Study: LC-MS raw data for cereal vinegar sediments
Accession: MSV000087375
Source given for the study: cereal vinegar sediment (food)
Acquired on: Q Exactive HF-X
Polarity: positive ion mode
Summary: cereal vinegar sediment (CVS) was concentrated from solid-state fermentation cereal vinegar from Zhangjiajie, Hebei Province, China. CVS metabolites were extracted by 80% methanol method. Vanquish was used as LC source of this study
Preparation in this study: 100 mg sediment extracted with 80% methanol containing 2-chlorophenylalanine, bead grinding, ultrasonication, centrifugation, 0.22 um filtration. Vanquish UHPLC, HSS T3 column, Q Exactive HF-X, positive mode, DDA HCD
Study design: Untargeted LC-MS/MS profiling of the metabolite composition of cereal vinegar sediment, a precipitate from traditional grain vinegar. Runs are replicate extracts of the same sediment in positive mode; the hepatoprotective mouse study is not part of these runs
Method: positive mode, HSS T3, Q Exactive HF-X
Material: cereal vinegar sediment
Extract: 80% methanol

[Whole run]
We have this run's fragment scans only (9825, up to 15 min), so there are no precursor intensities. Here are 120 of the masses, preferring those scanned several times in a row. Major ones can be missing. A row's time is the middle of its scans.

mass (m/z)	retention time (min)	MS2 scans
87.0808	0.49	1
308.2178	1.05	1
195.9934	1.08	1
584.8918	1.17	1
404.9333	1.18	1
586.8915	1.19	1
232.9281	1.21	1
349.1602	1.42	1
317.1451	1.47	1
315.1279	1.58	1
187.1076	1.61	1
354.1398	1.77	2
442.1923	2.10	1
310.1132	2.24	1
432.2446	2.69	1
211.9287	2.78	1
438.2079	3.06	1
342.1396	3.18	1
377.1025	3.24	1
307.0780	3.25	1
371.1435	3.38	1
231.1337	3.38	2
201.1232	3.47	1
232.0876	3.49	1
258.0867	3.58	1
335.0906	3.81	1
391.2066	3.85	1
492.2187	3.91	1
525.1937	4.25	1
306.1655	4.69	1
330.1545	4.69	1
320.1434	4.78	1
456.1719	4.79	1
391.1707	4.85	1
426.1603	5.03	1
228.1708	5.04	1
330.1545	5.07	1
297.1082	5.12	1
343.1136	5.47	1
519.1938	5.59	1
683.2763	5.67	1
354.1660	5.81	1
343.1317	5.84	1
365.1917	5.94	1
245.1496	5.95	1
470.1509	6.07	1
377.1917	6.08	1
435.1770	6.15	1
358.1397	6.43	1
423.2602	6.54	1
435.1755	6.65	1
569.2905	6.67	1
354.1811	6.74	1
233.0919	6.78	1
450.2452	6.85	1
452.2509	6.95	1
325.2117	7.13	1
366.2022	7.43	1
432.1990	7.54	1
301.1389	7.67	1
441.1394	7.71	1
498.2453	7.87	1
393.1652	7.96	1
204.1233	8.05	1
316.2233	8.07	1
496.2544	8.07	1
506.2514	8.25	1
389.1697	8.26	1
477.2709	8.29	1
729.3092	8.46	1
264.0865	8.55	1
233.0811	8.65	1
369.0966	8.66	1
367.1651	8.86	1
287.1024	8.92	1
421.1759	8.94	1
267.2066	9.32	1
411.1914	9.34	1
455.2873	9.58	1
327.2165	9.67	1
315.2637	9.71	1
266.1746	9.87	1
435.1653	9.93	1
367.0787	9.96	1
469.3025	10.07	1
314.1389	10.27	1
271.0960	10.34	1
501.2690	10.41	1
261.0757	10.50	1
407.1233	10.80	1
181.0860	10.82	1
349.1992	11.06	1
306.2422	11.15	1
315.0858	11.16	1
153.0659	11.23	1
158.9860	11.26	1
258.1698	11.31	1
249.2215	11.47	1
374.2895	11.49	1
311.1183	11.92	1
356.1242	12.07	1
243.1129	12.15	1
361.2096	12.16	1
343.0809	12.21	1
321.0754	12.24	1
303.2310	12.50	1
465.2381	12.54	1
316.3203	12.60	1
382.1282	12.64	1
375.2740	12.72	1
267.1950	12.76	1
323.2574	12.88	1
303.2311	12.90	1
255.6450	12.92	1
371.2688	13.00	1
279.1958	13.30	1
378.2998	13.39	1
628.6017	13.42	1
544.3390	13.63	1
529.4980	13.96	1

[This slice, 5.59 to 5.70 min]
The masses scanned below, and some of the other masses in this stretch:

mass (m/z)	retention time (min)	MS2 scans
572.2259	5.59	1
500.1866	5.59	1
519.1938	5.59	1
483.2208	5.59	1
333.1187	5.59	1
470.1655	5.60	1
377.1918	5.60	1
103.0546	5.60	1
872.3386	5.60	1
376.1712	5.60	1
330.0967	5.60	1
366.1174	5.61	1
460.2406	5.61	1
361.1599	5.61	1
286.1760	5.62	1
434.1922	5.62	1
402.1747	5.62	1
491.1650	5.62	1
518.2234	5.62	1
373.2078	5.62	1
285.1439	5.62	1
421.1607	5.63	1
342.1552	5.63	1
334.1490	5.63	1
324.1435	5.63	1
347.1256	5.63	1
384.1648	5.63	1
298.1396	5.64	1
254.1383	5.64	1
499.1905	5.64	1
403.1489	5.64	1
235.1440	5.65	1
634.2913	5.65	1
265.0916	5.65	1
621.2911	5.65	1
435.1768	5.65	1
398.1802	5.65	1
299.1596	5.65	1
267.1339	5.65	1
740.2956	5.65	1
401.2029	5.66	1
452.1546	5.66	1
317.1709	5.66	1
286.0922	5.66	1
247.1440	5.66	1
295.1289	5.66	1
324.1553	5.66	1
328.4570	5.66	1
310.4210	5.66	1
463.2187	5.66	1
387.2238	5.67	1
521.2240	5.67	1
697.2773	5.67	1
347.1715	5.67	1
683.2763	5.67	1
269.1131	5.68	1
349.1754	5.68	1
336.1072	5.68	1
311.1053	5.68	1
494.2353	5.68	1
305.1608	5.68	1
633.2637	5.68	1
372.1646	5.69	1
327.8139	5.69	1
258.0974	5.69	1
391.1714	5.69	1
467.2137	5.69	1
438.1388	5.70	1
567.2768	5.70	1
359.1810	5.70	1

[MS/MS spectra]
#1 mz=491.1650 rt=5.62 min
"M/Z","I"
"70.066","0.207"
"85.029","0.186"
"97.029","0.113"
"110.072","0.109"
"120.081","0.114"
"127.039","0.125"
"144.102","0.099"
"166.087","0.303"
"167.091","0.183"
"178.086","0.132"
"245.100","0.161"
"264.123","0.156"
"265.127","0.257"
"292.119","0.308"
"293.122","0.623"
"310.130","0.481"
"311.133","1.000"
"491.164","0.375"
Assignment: Fragments with one fitting formula: 144.102 C7H14NO2+, 127.039 C6H7O3+, 120.081 C8H10N+, 110.072 C5H8N3+, 97.029 C5H5O2+, 85.029 C4H5O2+, 70.066 C4H8N+. Formula: undetermined. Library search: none.

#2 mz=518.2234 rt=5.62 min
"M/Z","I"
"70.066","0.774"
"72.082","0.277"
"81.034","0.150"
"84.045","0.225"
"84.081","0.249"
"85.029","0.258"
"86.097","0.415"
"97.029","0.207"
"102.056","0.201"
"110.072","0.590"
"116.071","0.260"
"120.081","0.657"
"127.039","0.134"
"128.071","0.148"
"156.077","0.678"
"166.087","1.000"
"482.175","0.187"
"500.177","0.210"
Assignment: Fragments with one fitting formula: 156.077 C6H10N3O2+, 128.071 C6H10NO2+, 120.081 C8H10N+, 116.071 C5H10NO2+, 110.072 C5H8N3+, 102.056 C4H8NO2+, 97.029 C5H5O2+, 86.097 C5H12N+, 85.029 C4H5O2+, 84.081 C5H10N+, 81.034 C5H5O+, 72.082 C4H10N+, 70.066 C4H8N+. Formula: undetermined. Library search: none.

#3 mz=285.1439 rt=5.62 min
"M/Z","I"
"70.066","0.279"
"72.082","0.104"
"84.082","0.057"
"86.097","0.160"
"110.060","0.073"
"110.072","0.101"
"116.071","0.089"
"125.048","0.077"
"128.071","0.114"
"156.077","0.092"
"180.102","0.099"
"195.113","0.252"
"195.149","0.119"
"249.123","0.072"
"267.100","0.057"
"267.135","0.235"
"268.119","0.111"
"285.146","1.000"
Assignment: Ion formula probably C13H21N2O5+.
Annotated peaks:
285.146 precursor
268.119 C13H18NO5+ loss of NH3
267.135 C13H19N2O4+ loss of H2O
195.113 C10H15N2O2+ loss of C3H6O3
180.102 C10H14NO2+ loss of C3H7NO3
128.071 C6H10NO2+ loss of C7H11NO3
125.048 C6H7NO2+•
116.071 C5H10NO2+ loss of C8H11NO3
110.060 C6H8NO+ loss of C7H13NO4
86.097 C5H12N+ loss of C8H9NO5
84.082 C5H10N+
72.082 C4H10N+
70.066 C4H8N+

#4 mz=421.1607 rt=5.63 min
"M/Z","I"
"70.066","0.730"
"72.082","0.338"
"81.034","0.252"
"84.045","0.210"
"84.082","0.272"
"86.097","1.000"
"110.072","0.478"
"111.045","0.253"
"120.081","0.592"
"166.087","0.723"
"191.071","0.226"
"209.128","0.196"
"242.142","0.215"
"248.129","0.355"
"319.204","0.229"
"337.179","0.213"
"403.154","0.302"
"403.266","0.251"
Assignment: Fragments with one fitting formula: 120.081 C8H10N+, 111.045 C6H7O2+, 110.072 C5H8N3+, 86.097 C5H12N+, 84.082 C5H10N+, 84.045 C4H6NO+, 81.034 C5H5O+, 72.082 C4H10N+, 70.066 C4H8N+. Formula: undetermined. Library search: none.

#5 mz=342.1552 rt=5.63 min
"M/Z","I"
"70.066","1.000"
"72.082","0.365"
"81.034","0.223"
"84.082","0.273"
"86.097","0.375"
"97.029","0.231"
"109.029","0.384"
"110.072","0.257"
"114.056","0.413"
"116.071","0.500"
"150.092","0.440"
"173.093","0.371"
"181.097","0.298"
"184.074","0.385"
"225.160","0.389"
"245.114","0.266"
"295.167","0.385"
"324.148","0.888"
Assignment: Fragments with one fitting formula: 173.093 C7H13N2O3+, 150.092 C9H12NO+, 116.071 C5H10NO2+, 114.056 C5H8NO2+, 110.072 C5H8N3+, 109.029 C6H5O2+, 97.029 C5H5O2+, 86.097 C5H12N+, 84.082 C5H10N+, 81.034 C5H5O+, 72.082 C4H10N+, 70.066 C4H8N+. Formula: undetermined. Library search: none.

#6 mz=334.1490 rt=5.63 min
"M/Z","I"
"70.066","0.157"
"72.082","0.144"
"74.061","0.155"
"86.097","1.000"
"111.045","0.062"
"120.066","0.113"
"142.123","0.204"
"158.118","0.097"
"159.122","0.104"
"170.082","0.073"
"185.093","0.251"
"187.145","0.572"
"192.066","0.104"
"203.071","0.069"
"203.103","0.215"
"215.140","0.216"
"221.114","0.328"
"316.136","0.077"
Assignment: Fragments with one fitting formula: 170.082 C8H12NO3+, 158.118 C8H16NO2+, 142.123 C8H16NO+, 120.066 C4H10NO3+, 111.045 C6H7O2+, 86.097 C5H12N+, 74.061 C3H8NO+, 72.082 C4H10N+, 70.066 C4H8N+. Formula: undetermined. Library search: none.

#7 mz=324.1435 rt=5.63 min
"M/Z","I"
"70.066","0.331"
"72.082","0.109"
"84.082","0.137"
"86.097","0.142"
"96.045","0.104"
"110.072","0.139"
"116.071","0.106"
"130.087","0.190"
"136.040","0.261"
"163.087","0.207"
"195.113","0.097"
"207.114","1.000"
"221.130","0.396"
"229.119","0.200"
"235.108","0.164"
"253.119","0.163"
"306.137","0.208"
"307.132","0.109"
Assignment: Ion formula probably C16H22NO6+. This spectrum alone may not be enough to confirm it.

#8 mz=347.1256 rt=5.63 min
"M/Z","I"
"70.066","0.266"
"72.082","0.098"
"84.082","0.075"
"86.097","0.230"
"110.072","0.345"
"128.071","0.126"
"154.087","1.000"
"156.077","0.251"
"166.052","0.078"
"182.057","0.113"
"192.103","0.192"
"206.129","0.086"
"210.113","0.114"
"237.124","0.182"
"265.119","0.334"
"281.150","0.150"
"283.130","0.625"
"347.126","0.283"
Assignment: Fragments with one fitting formula: 156.077 C6H10N3O2+, 154.087 C8H12NO2+, 128.071 C6H10NO2+, 110.072 C5H8N3+, 86.097 C5H12N+, 84.082 C5H10N+, 72.082 C4H10N+, 70.066 C4H8N+. Formula: undetermined. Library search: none.

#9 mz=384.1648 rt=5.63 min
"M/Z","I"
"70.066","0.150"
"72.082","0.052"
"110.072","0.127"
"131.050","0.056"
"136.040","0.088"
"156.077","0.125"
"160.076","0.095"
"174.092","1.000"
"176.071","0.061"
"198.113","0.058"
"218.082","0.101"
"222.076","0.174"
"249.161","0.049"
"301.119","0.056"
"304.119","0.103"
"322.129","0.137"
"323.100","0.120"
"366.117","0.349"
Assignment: Fragments with one fitting formula: 156.077 C6H10N3O2+, 110.072 C5H8N3+, 72.082 C4H10N+, 70.066 C4H8N+. Formula: undetermined. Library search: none.

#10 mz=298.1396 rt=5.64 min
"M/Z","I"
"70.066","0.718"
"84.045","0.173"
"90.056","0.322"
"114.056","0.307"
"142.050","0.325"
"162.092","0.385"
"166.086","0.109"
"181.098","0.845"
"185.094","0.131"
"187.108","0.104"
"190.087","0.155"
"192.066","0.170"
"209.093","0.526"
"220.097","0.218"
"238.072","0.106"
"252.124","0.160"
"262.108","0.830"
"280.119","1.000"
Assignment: Fragments with one fitting formula: 142.050 C6H8NO3+, 114.056 C5H8NO2+, 90.056 C3H8NO2+, 84.045 C4H6NO+, 70.066 C4H8N+. Formula: undetermined. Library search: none.

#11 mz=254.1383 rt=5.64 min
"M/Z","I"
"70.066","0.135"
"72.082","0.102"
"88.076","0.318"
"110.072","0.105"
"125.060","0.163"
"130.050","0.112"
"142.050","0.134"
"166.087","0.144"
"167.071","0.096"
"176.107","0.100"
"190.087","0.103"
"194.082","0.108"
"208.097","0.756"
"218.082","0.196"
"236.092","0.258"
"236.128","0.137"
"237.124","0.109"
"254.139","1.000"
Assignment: Likely formula C13H19NO4 ([M+H]+, ion C13H20NO4+).
Annotated peaks:
254.139 precursor
236.128 C13H18NO3+ loss of H2O
208.097 C11H14NO3+ loss of C2H6O
194.082 C10H12NO3+ loss of C3H8O
190.087 C11H12NO2+
176.107 C11H14NO+ loss of C2H6O3
167.071 C9H11O3+ loss of C4H9NO
166.087 C9H12NO2+ loss of C4H8O2
142.050 C6H8NO3+ loss of C7H12O
130.050 C5H8NO3+ loss of C8H12O
125.060 C7H9O2+ loss of C6H11NO2
88.076 C4H10NO+ loss of C9H10O3
72.082 C4H10N+ loss of C9H10O4
70.066 C4H8N+ loss of C9H12O4

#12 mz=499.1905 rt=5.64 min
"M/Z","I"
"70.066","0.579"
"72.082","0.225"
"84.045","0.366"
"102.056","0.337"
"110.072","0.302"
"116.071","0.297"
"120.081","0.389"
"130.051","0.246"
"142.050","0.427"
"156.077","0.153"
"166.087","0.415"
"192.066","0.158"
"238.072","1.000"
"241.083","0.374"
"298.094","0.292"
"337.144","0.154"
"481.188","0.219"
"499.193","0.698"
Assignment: Fragments with one fitting formula: 156.077 C6H10N3O2+, 142.050 C6H8NO3+, 130.051 C5H8NO3+, 120.081 C8H10N+, 116.071 C5H10NO2+, 110.072 C5H8N3+, 102.056 C4H8NO2+, 84.045 C4H6NO+, 72.082 C4H10N+, 70.066 C4H8N+. Formula: undetermined. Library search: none.

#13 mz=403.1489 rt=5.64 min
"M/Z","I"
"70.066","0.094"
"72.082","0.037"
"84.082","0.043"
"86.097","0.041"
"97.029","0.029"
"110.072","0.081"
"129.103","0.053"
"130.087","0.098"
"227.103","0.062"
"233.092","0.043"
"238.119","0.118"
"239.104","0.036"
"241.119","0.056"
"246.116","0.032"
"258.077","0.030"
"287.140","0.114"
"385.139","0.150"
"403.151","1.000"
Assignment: Mass differences fit H2O to 385.139. Fragments with one fitting formula: 130.087 C6H12NO2+, 129.103 C6H13N2O+, 110.072 C5H8N3+, 97.029 C5H5O2+, 86.097 C5H12N+, 84.082 C5H10N+, 72.082 C4H10N+, 70.066 C4H8N+. Formula candidates: C19H20N6NaO3+ 0.10. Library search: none.

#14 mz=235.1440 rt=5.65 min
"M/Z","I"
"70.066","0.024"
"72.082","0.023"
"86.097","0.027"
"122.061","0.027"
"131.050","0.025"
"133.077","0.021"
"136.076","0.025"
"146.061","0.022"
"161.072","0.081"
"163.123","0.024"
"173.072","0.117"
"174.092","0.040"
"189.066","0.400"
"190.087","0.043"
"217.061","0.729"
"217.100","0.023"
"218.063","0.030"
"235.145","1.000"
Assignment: Ion formula probably C13H19N2O2+. A better scan would help confirm this.

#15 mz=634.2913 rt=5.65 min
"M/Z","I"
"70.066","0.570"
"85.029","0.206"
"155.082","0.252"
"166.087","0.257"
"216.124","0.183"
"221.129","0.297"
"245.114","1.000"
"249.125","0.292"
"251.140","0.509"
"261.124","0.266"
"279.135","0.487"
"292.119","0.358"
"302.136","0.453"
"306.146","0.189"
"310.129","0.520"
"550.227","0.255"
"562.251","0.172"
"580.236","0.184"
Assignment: Fragments with one fitting formula: 85.029 C4H5O2+, 70.066 C4H8N+. Formula candidates: C38H40N3O6+ 0.14. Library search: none.

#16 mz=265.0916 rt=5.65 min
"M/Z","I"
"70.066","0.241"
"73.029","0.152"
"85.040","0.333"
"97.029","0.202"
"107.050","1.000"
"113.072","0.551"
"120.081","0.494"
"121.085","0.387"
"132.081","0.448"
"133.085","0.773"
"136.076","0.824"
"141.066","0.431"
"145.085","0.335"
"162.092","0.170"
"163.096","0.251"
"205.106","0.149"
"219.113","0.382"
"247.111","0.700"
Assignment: Fragments with one fitting formula: 141.066 C6H9N2O2+, 113.072 C5H9N2O+, 107.050 C7H7O+, 97.029 C5H5O2+, 85.040 C3H5N2O+, 73.029 C3H5O2+, 70.066 C4H8N+. Formula: undetermined. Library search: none.

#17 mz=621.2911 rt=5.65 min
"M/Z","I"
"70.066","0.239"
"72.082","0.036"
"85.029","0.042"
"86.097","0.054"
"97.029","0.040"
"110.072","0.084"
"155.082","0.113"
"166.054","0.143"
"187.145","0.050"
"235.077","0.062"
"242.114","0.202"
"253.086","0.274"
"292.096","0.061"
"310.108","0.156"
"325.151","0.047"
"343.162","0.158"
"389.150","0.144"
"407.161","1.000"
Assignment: Fragments with one fitting formula: 110.072 C5H8N3+, 86.097 C5H12N+, 70.066 C4H8N+. Formula: undetermined. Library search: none.

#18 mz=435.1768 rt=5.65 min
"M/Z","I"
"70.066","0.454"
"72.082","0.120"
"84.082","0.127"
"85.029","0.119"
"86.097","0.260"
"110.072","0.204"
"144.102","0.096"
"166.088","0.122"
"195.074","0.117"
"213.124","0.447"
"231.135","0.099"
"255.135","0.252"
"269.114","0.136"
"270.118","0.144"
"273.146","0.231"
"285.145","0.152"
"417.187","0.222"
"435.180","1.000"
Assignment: Fragments with one fitting formula: 166.088 C9H12NO2+, 110.072 C5H8N3+, 86.097 C5H12N+, 85.029 C4H5O2+, 84.082 C5H10N+, 72.082 C4H10N+, 70.066 C4H8N+. Formula candidates: C21H27N2O8+ 0.11. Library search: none.

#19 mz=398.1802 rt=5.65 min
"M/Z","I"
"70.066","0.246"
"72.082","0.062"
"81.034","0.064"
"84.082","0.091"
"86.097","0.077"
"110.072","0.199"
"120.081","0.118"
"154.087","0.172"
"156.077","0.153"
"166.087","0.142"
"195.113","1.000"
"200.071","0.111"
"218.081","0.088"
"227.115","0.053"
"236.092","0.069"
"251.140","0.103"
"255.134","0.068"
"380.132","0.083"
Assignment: Fragments with one fitting formula: 156.077 C6H10N3O2+, 154.087 C8H12NO2+, 120.081 C8H10N+, 110.072 C5H8N3+, 86.097 C5H12N+, 84.082 C5H10N+, 81.034 C5H5O+, 72.082 C4H10N+, 70.066 C4H8N+. Formula: undetermined. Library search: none.

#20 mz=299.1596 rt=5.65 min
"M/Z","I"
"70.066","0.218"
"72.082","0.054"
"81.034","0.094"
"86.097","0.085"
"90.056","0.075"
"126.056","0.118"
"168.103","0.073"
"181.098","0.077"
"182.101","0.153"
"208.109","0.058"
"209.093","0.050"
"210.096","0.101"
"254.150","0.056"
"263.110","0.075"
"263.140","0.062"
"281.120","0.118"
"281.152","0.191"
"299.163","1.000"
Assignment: Ion formula probably C14H23N2O5+. This ion alone may not settle the call.
Annotated peaks:
299.163 precursor
263.140 C14H19N2O3+ loss of 2 H2O
209.093 C10H13N2O3+ loss of C4H10O2
181.098 C9H13N2O2+ loss of C5H10O3
168.103 C9H14NO2+ loss of C5H9NO3
126.056 C6H8NO2+ loss of C8H15NO3
90.056 C3H8NO2+
86.097 C5H12N+
81.034 C5H5O+
72.082 C4H10N+
70.066 C4H8N+

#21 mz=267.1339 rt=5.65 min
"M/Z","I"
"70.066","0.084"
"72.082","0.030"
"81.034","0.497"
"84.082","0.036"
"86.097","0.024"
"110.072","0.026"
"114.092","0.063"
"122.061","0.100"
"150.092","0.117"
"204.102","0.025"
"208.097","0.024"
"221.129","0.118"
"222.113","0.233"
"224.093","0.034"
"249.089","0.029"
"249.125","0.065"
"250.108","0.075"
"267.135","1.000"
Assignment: Likely formula C13H18N2O4 ([M+H]+, ion C13H19N2O4+).
Annotated peaks:
267.135 precursor
250.108 C13H16NO4+ loss of NH3
249.125 C13H17N2O3+ loss of H2O
224.093 C11H14NO4+ loss of C2H5N
222.113 C12H16NO3+ loss of CH3NO
221.129 C12H17N2O2+ loss of CH2O2
208.097 C11H14NO3+ loss of C2H5NO
204.102 C12H14NO2+ loss of CH5NO2
150.092 C9H12NO+ loss of C4H7NO3
122.061 C7H8NO+ loss of C6H11NO3
114.092 C6H12NO+ loss of C7H7NO3
86.097 C5H12N+ loss of C8H7NO4
84.082 C5H10N+ loss of C8H9NO4
81.034 C5H5O+ loss of C8H14N2O3
72.082 C4H10N+ loss of C9H9NO4
70.066 C4H8N+ loss of C9H11NO4

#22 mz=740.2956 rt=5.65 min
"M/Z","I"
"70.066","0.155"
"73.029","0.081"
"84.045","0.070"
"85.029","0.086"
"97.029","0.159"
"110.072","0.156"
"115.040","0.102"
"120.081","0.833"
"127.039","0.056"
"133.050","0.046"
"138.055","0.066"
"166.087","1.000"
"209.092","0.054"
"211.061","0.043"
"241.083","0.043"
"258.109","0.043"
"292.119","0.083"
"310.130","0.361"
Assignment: Fragments with one fitting formula: 127.039 C6H7O3+, 120.081 C8H10N+, 115.040 C5H7O3+, 110.072 C5H8N3+, 97.029 C5H5O2+, 85.029 C4H5O2+, 84.045 C4H6NO+, 73.029 C3H5O2+, 70.066 C4H8N+. Formula: undetermined. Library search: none.

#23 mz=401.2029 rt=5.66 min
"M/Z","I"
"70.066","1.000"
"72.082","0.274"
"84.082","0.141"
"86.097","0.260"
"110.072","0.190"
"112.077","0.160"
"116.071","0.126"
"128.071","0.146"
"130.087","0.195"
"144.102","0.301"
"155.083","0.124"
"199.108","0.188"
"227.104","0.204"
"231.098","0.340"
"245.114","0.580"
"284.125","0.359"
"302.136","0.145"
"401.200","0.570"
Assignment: Formula candidates: C17H29N4O7+ 0.55. If right, neutral C17H28N4O7, [M+H]+. Assuming C17H29N4O7+: assigned product ions: 302.136 C12H20N3O6+, 284.125 C12H18N3O5+, 245.114 C10H17N2O5+, 231.098 C9H15N2O5+, 227.104 C10H15N2O4+, 199.108 C9H15N2O3+, 155.083 C7H11N2O2+, 144.102 C7H14NO2+, 130.087 C6H12NO2+, 128.071 C6H10NO2+, 116.071 C5H10NO2+, 112.077 C6H10NO+, 110.072 C5H8N3+, 86.097 C5H12N+, 84.082 C5H10N+, 72.082 C4H10N+, 70.066 C4H8N+. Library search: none.

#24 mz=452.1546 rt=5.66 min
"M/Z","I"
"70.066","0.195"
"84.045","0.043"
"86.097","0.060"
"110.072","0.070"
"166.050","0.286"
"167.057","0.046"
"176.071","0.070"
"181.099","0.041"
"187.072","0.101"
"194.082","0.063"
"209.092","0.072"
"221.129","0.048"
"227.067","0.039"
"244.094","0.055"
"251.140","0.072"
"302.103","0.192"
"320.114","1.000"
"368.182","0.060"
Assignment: Mass differences fit C5H8O4 to 320.114. Fragments with one fitting formula: 110.072 C5H8N3+, 86.097 C5H12N+, 70.066 C4H8N+. Formula: undetermined. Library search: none.

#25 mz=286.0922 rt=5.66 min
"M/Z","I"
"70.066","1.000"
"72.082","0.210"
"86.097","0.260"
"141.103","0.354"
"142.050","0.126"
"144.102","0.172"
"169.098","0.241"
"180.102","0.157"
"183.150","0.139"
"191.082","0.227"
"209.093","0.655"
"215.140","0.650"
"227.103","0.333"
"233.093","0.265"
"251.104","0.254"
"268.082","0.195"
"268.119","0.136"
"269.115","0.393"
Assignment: Ion formula probably C12H16NO7+. May be an in-source fragment. Much of the strong signal is not assigned to this ion.

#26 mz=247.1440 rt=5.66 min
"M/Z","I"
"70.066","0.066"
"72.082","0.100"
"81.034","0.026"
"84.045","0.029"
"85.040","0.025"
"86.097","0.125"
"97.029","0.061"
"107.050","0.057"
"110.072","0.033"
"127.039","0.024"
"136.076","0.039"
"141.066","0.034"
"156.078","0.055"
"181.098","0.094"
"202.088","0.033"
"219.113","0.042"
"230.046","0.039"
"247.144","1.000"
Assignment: Ion formula probably C14H19N2O2+. This spectrum alone may not be enough to confirm it.
Annotated peaks:
247.144 precursor
219.113 C12H15N2O2+ loss of C2H4
202.088 C12H12NO2+ loss of C2H7N
181.098 C9H13N2O2+ loss of C5H6
141.066 C6H9N2O2+ loss of C8H10
136.076 C8H10NO+ loss of C6H9NO
107.050 C7H7O+ loss of C7H12N2O
97.029 C5H5O2+ loss of C9H14N2
86.097 C5H12N+ loss of C9H7NO2
85.040 C3H5N2O+ loss of C11H14O
84.045 C4H6NO+ loss of C10H13NO
81.034 C5H5O+ loss of C9H14N2O
72.082 C4H10N+ loss of C10H9NO2
70.066 C4H8N+ loss of C10H11NO2

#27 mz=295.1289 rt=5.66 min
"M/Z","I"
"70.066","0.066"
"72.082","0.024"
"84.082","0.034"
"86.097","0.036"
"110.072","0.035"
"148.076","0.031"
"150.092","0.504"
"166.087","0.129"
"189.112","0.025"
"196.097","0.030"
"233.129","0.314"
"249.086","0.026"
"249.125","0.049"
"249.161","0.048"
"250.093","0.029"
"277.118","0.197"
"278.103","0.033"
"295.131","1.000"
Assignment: Likely formula C14H18N2O5 ([M+H]+, ion C14H19N2O5+).
Annotated peaks:
295.131 precursor
278.103 C14H16NO5+ loss of NH3
249.125 C13H17N2O3+ loss of CH2O2
233.129 C13H17N2O2+ loss of CH2O3
166.087 C9H12NO2+ loss of C5H7NO3
150.092 C9H12NO+ loss of C5H7NO4
148.076 C9H10NO+ loss of C5H9NO4
86.097 C5H12N+
84.082 C5H10N+
72.082 C4H10N+
70.066 C4H8N+

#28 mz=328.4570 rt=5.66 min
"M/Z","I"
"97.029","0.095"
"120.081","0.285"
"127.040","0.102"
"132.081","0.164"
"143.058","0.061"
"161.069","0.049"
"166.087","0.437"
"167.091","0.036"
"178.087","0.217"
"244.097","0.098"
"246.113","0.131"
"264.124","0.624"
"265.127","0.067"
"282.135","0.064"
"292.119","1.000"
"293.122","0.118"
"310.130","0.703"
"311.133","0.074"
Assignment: Fragments with one fitting formula: 127.040 C6H7O3+, 120.081 C8H10N+, 97.029 C5H5O2+. Formula: undetermined. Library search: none.

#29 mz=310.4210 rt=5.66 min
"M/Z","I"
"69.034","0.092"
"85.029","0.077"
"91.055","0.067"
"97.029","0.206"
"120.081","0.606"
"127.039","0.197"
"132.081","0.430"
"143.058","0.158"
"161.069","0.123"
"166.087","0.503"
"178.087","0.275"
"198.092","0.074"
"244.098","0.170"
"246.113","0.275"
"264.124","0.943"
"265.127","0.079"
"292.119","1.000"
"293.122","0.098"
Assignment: Fragments with one fitting formula: 97.029 C5H5O2+, 91.055 C7H7+, 85.029 C4H5O2+, 69.034 C4H5O+. Formula: undetermined. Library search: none.

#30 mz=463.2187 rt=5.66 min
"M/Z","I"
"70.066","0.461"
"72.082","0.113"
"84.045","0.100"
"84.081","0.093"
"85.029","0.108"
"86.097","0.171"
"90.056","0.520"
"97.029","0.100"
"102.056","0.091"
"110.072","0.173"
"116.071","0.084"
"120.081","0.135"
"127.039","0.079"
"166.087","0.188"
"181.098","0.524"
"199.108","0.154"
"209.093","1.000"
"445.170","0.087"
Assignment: Likely formula C22H30N4O7 ([M+H]+, ion C22H31N4O7+).
Annotated peaks:
209.093 C10H13N2O3+
199.108 C9H15N2O3+
181.098 C9H13N2O2+
166.087 C9H12NO2+
127.039 C6H7O3+
120.081 C8H10N+
116.071 C5H10NO2+
110.072 C5H8N3+
102.056 C4H8NO2+
97.029 C5H5O2+
90.056 C3H8NO2+
86.097 C5H12N+
85.029 C4H5O2+
84.081 C5H10N+
84.045 C4H6NO+
72.082 C4H10N+
70.066 C4H8N+

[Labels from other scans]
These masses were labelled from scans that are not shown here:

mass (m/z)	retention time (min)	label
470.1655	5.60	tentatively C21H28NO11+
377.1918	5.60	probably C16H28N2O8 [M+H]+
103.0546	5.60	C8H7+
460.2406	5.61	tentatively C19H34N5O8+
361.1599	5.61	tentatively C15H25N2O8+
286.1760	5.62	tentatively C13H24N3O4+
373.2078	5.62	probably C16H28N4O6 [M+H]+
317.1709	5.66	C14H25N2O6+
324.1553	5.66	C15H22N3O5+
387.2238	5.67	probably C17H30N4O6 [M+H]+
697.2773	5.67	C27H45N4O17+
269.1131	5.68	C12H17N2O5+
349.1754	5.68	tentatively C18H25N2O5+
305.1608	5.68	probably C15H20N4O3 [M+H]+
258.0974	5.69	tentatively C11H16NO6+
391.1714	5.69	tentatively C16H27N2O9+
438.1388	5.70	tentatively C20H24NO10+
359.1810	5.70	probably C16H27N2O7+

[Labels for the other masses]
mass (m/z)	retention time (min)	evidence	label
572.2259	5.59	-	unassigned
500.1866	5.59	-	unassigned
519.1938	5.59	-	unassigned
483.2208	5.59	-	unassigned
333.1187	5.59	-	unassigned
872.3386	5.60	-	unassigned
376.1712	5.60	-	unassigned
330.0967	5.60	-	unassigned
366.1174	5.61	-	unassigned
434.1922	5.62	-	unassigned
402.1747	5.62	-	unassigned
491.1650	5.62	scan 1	unassigned
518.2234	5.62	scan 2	unassigned
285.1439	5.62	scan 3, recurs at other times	tentatively C13H21N2O5+ (perhaps background, or a peak's tail)
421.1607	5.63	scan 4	unassigned
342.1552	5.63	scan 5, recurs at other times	unassigned (perhaps background, or a peak's tail)
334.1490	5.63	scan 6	unassigned
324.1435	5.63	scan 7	tentatively C16H22NO6+
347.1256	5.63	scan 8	unassigned
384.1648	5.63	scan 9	unassigned
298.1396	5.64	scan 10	unassigned
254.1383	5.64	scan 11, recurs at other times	probably C13H19NO4 [M+H]+ (perhaps background, or a peak's tail)
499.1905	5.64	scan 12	unassigned
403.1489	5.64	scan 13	unassigned
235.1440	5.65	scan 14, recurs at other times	tentatively C13H19N2O2+ (perhaps background, or a peak's tail)
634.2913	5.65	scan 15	unassigned
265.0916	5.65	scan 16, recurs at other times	unassigned (perhaps background, or a peak's tail)
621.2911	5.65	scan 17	unassigned
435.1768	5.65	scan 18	unassigned
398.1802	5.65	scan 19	unassigned
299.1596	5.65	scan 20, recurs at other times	tentatively C14H23N2O5+ (perhaps background, or a peak's tail)
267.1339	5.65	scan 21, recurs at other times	probably C13H18N2O4 [M+H]+ (perhaps background, or a peak's tail)
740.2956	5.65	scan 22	unassigned
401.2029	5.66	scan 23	unassigned
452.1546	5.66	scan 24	unassigned
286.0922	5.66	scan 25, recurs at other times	tentatively C12H16NO7+ (the spectrum may be mixed) (perhaps background, or a peak's tail)
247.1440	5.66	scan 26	tentatively C14H19N2O2+
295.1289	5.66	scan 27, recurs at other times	probably C14H18N2O5 [M+H]+ (perhaps background, or a peak's tail)
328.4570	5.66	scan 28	unassigned
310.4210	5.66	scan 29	unassigned
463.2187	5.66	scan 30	probably C22H30N4O7 [M+H]+
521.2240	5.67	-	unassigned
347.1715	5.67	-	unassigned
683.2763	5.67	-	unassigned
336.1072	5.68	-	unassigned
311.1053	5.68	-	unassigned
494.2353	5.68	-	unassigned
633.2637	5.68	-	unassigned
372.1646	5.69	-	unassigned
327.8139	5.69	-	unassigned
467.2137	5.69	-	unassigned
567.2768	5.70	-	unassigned